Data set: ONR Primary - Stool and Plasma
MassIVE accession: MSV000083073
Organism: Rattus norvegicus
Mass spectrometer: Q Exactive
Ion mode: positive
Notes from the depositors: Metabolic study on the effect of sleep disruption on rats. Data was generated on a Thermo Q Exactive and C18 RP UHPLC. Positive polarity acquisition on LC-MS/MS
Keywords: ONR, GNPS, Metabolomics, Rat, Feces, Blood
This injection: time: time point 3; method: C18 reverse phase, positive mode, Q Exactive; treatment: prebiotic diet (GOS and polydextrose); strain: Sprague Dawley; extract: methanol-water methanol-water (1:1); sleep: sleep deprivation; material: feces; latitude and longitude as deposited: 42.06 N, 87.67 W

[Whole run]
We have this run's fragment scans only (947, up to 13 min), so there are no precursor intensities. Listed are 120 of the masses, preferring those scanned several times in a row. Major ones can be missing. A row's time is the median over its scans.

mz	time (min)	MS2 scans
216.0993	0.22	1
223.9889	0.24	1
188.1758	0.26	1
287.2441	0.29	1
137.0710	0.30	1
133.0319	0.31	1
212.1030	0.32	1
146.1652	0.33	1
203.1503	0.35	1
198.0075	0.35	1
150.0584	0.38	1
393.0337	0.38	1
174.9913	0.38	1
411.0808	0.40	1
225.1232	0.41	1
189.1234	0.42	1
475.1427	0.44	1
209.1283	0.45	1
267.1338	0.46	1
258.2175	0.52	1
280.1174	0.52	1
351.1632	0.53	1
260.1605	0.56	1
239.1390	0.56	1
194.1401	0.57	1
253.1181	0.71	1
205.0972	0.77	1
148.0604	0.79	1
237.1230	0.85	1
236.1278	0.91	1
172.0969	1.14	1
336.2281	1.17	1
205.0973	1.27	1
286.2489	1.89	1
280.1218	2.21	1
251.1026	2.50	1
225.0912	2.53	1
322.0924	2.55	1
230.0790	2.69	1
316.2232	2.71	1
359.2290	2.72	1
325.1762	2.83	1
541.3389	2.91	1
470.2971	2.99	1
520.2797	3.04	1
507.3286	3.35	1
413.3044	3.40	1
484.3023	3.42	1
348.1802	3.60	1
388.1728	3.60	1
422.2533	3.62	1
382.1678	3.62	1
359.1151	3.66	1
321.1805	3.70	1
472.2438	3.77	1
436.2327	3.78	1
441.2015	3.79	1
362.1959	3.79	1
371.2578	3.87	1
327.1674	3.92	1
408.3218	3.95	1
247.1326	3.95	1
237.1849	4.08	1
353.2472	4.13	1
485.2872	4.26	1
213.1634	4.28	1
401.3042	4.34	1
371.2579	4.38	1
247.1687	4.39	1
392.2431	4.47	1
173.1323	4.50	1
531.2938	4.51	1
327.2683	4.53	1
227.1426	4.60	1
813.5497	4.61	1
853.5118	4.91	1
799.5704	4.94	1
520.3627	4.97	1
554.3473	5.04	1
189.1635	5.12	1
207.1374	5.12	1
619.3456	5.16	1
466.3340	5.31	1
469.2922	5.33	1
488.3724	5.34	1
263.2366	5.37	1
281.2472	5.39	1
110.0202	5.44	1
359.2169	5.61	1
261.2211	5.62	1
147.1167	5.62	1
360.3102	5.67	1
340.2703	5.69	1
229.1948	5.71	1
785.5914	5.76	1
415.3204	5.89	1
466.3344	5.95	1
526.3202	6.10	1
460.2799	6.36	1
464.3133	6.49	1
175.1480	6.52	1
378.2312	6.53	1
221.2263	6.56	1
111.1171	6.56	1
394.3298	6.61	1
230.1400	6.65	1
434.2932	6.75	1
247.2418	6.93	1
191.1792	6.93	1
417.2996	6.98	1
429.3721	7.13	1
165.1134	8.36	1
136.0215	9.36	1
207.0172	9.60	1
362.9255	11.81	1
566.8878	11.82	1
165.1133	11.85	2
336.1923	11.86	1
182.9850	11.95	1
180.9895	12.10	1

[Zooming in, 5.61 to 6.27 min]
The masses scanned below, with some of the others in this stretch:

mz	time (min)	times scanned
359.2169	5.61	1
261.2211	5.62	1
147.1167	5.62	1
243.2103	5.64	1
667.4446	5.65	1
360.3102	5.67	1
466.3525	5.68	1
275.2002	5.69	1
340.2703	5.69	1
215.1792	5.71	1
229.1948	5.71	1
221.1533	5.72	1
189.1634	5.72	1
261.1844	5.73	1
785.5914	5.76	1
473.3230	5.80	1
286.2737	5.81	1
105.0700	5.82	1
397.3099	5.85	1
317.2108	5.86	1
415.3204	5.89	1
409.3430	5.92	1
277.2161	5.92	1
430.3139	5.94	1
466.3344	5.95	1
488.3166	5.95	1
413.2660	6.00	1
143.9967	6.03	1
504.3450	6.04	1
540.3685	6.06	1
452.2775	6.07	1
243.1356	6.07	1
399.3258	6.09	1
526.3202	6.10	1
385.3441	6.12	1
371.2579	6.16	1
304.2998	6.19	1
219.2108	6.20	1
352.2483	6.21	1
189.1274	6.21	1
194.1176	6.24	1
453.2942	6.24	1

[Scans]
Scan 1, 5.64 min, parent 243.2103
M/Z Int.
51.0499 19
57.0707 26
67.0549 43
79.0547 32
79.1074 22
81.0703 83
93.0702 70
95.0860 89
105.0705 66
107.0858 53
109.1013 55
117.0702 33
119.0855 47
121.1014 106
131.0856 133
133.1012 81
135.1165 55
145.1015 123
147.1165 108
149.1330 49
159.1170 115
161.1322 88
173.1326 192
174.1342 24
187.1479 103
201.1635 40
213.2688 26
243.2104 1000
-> The ion is C18H27+. (p = 1.00)

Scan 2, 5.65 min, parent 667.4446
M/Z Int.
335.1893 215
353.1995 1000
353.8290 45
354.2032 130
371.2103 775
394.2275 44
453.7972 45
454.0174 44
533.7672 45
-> Ranked ion formulas (unconfirmed): C36H64N2O7P+, score 0.12. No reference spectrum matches.

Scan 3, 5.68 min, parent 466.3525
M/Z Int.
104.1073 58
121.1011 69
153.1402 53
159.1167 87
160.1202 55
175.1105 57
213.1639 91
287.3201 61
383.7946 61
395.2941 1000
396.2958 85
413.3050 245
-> The ion is C27H48NO5+. (p = 1.00)

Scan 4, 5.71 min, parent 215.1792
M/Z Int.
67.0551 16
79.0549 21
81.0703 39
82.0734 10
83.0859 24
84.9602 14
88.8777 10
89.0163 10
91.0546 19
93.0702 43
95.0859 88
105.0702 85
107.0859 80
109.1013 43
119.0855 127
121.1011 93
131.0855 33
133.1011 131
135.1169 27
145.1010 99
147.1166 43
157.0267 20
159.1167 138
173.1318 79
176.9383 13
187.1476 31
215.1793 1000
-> The ion is C16H23+. (p = 1.00)

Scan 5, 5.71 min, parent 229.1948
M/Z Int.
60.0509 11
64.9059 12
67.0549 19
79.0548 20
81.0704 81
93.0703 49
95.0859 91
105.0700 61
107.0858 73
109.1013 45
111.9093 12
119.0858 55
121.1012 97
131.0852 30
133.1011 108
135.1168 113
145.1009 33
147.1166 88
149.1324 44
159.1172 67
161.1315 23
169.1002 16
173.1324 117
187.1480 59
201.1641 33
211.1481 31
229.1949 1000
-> Fragment formulas: 173.1324 C13H17+, 135.1168 C10H15+. The ion is C17H25+. (p = 0.99)

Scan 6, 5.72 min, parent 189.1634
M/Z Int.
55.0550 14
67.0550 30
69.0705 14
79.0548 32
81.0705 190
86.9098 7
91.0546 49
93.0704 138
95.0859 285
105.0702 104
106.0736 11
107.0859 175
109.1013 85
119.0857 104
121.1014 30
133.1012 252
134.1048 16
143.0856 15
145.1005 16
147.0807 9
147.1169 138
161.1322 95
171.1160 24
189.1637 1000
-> Assigned product ions: 147.1169 C11H15+, 133.1012 C10H13+, 107.0859 C8H11+, 95.0859 C7H11+, 93.0704 C7H9+, 81.0705 C6H9+. The ion is C14H21+. (p = 1.00)

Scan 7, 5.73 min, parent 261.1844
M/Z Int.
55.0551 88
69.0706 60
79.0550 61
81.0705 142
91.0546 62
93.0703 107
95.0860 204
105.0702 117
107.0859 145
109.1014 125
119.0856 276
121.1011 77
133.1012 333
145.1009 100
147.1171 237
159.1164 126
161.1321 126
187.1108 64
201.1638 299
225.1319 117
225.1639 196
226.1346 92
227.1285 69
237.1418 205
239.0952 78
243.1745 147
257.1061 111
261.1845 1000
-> The ion is C17H25O2+. (p = 1.00)

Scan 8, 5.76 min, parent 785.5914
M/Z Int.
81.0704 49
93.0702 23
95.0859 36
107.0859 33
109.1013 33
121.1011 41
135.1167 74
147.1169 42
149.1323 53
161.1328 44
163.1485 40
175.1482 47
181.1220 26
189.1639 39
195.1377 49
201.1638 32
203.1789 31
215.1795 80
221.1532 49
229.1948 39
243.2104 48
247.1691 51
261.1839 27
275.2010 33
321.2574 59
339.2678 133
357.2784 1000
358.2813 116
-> Peaks explained: 357.2784 C24H37O2+, 339.2678 C24H35O+, 215.1795 C16H23+. The ion is C48H81O8+. (p = 1.00) Likely class: Steroids and steroid derivatives.

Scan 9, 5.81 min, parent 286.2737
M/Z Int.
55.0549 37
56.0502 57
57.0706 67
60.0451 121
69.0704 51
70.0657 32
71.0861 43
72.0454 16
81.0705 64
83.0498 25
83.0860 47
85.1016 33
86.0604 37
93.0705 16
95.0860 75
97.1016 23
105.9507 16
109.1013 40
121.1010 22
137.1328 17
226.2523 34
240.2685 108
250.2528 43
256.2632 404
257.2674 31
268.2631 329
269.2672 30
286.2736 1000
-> The ion is C17H36NO2+. (p = 1.00) Likely class: Organooxygen compounds.

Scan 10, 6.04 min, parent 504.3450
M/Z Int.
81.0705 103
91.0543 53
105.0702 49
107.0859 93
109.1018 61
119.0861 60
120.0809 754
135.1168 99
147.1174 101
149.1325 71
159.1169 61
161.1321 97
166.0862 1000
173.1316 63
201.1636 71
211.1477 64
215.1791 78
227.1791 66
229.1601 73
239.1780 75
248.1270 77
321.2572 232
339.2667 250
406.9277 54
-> The ion is C33H46NO3+. (p = 1.00) Likely class: Steroids and steroid derivatives.

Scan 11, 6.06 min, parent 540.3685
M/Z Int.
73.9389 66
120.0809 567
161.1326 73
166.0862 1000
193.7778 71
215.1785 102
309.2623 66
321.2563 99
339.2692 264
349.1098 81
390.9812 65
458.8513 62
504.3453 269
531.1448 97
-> [M+H]+ of C33H49NO5: Phenylalanine conjugated chenodeoxycholic acid, CC(CCC(=O)NC(Cc1ccccc1)C(=O)O)C1CCC2C3C(O)CC4CC(O)CCC4(C)C3CCC12C, or an isomer much like it. (p = 0.93) Likely class: Steroids and steroid derivatives.

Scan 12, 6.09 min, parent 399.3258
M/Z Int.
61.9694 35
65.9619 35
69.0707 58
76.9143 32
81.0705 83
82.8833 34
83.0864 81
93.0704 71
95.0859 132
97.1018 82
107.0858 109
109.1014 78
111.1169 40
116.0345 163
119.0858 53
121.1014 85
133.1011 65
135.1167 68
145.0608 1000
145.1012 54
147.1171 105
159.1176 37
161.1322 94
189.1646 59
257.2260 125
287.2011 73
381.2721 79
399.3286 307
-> The ion is C27H43O2+. Much of the strong signal is not assigned to this ion.

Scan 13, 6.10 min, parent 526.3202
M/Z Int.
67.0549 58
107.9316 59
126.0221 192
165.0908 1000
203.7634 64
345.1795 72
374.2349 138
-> Fragment formulas: 165.0908 C10H13O2+, 126.0221 C2H8NO3S+. C28H48NO6S+; most likely C28H47NO6S as [M+H]+. No structure assigned. (p = 0.88).
Candidates for C28H47NO6S [M+H]+, with the chance of each:
- Cc1c(C)c2c(c(C)c1O)CCC(C)(CCCC(C)CCCC(C)CCC(=O)NCCS(=O)(=O)O)O2 (in silico), p=0.17
- none of these, p=0.83

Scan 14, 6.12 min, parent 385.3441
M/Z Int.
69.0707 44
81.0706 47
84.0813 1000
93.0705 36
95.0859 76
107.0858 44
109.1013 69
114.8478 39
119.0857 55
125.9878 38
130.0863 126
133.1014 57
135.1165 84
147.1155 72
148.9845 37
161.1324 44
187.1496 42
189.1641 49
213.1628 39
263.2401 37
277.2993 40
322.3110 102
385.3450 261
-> C22H45N2O3+; most likely C22H44N2O3 as [M+H]+. No structure assigned. (p = 0.93). Likely class: Carboxylic acids and derivatives.
Candidates for C22H44N2O3 [M+H]+, with the chance of each:
- 2-amino-6-(hexadecanoylamino)hexanoic acid, CCCCCCCCCCCCCCCC(=O)NCCCCC(N)C(=O)O, p=0.18
- Lys-C16:0, CCCCCCCCCCCCCCCC(=O)NC(CCCCN)C(=O)O, p=0.12
- none of these, p=0.70

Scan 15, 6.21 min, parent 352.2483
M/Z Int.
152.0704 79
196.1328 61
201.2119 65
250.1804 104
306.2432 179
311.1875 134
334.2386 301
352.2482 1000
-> Fragments: 334.2386 C20H32NO3+, 306.2432 C19H32NO2+, 250.1804 C15H24NO2+, 196.1328 C11H18NO2+, 152.0704 C8H10NO2+. The ion is C20H34NO4+. (p = 0.99).
Candidates for C20H30O4 [M+NH4]+, with the chance of each:
- C=C1C(O)C23CCC4C(C)(C(=O)O)CCCC4(C)C2CCC1(O)C3, p=0.11
- none of these, p=0.89

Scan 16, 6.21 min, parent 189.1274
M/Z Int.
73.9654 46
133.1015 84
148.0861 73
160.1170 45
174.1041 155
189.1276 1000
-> C13H17O+; most likely C13H16O as [M+H]+. No structure assigned. (p = 0.82).
Candidates for C13H16O [M+H]+, with the chance of each:
- 4-methyl-3,5-bis(prop-2-enyl)phenol, C=CCc1cc(O)cc(CC=C)c1C, p=0.07
- 2-methyl-4,6-bis(prop-2-enyl)phenol, C=CCc1cc(C)c(O)c(CC=C)c1, p=0.06
- 2-methoxy-1,4-bis(prop-2-enyl)benzene, C=CCc1ccc(CC=C)c(OC)c1, p=0.04
- none of these, p=0.83

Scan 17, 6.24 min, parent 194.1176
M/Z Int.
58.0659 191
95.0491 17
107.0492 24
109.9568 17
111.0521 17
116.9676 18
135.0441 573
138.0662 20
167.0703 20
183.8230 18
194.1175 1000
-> Neutral losses: C3H9N to 135.0441. Fragments: 135.0441 C8H7O2+, 107.0492 C7H7O+, 58.0659 C3H8N+. [M]+ of C11H16NO2; best candidate, uncertain: (4-carboxyphenyl)methyl-trimethylazanium, C[N+](C)(C)Cc1ccc(C(=O)O)cc1. (p = 0.57).
Candidates for C11H16NO2 [M]+, with the chance of each:
- (4-carboxyphenyl)methyl-trimethylazanium, C[N+](C)(C)Cc1ccc(C(=O)O)cc1, p=0.57
- (3-carboxyphenyl)methyl-trimethylazanium, C[N+](C)(C)Cc1cccc(C(=O)O)c1, p=0.06
- none of these, p=0.37

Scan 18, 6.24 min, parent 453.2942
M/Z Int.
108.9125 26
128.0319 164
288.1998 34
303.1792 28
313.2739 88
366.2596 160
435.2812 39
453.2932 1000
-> C22H42N2NaO6+; most likely C22H42N2O6 as [M+Na]+. No structure assigned. (p = 0.93) Likely class: Carboxylic acids and derivatives. A better scan would help confirm this.

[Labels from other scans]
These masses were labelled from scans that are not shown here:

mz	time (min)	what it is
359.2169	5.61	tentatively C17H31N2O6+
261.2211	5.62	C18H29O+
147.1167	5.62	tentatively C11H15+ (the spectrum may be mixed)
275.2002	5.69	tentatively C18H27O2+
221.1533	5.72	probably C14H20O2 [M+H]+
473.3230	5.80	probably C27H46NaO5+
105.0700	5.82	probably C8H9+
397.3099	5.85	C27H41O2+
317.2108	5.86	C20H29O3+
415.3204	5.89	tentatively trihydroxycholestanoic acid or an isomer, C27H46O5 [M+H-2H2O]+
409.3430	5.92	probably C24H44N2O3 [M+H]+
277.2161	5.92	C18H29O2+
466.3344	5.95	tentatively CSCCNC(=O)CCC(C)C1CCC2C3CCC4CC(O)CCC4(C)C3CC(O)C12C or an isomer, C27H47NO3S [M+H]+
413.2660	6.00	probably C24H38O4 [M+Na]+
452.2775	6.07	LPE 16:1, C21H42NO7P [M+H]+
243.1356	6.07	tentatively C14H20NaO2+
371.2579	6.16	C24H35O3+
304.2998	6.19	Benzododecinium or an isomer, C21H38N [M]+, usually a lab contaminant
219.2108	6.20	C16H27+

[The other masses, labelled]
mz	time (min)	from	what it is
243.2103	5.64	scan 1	C18H27+
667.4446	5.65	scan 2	unassigned
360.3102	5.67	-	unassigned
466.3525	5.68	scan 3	C27H48NO5+
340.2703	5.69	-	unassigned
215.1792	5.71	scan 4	C16H23+
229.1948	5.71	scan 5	C17H25+
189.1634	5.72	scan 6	C14H21+
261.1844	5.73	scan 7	C17H25O2+
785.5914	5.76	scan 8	C48H81O8+
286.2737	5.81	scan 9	C17H36NO2+
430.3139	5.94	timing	probably [M+H-2H2O]+ of the molecule that gives 466.3344 (C27H47NO3S)
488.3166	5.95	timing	probably [M+Na]+ of the molecule that gives 466.3344 (C27H47NO3S)
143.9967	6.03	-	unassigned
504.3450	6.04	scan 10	C33H46NO3+
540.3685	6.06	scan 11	Phenylalanine conjugated chenodeoxycholic acid or an isomer, C33H49NO5 [M+H]+
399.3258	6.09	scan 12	probably C27H43O2+ (the spectrum may be mixed)
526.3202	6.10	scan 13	probably C28H47NO6S [M+H]+
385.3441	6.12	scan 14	probably C22H44N2O3 [M+H]+
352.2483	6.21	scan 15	C20H34NO4+
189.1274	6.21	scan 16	probably C13H16O [M+H]+
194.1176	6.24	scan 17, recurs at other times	tentatively (4-carboxyphenyl)methyl-trimethylazanium, C11H16NO2 [M]+, usually a lab contaminant (perhaps background, or a peak's tail)
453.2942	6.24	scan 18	probably C22H42N2O6 [M+Na]+

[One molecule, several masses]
- At 5.95 min, 3 masses probably come from one molecule, tentatively CSCCNC(=O)CCC(C)C1CCC2C3CCC4CC(O)CCC4(C)C3CC(O)C12C or an isomer (C27H47NO3S): 466.3344 [M+H]+, 488.3166 [M+Na]+ and 430.3139 [M+H-2H2O]+.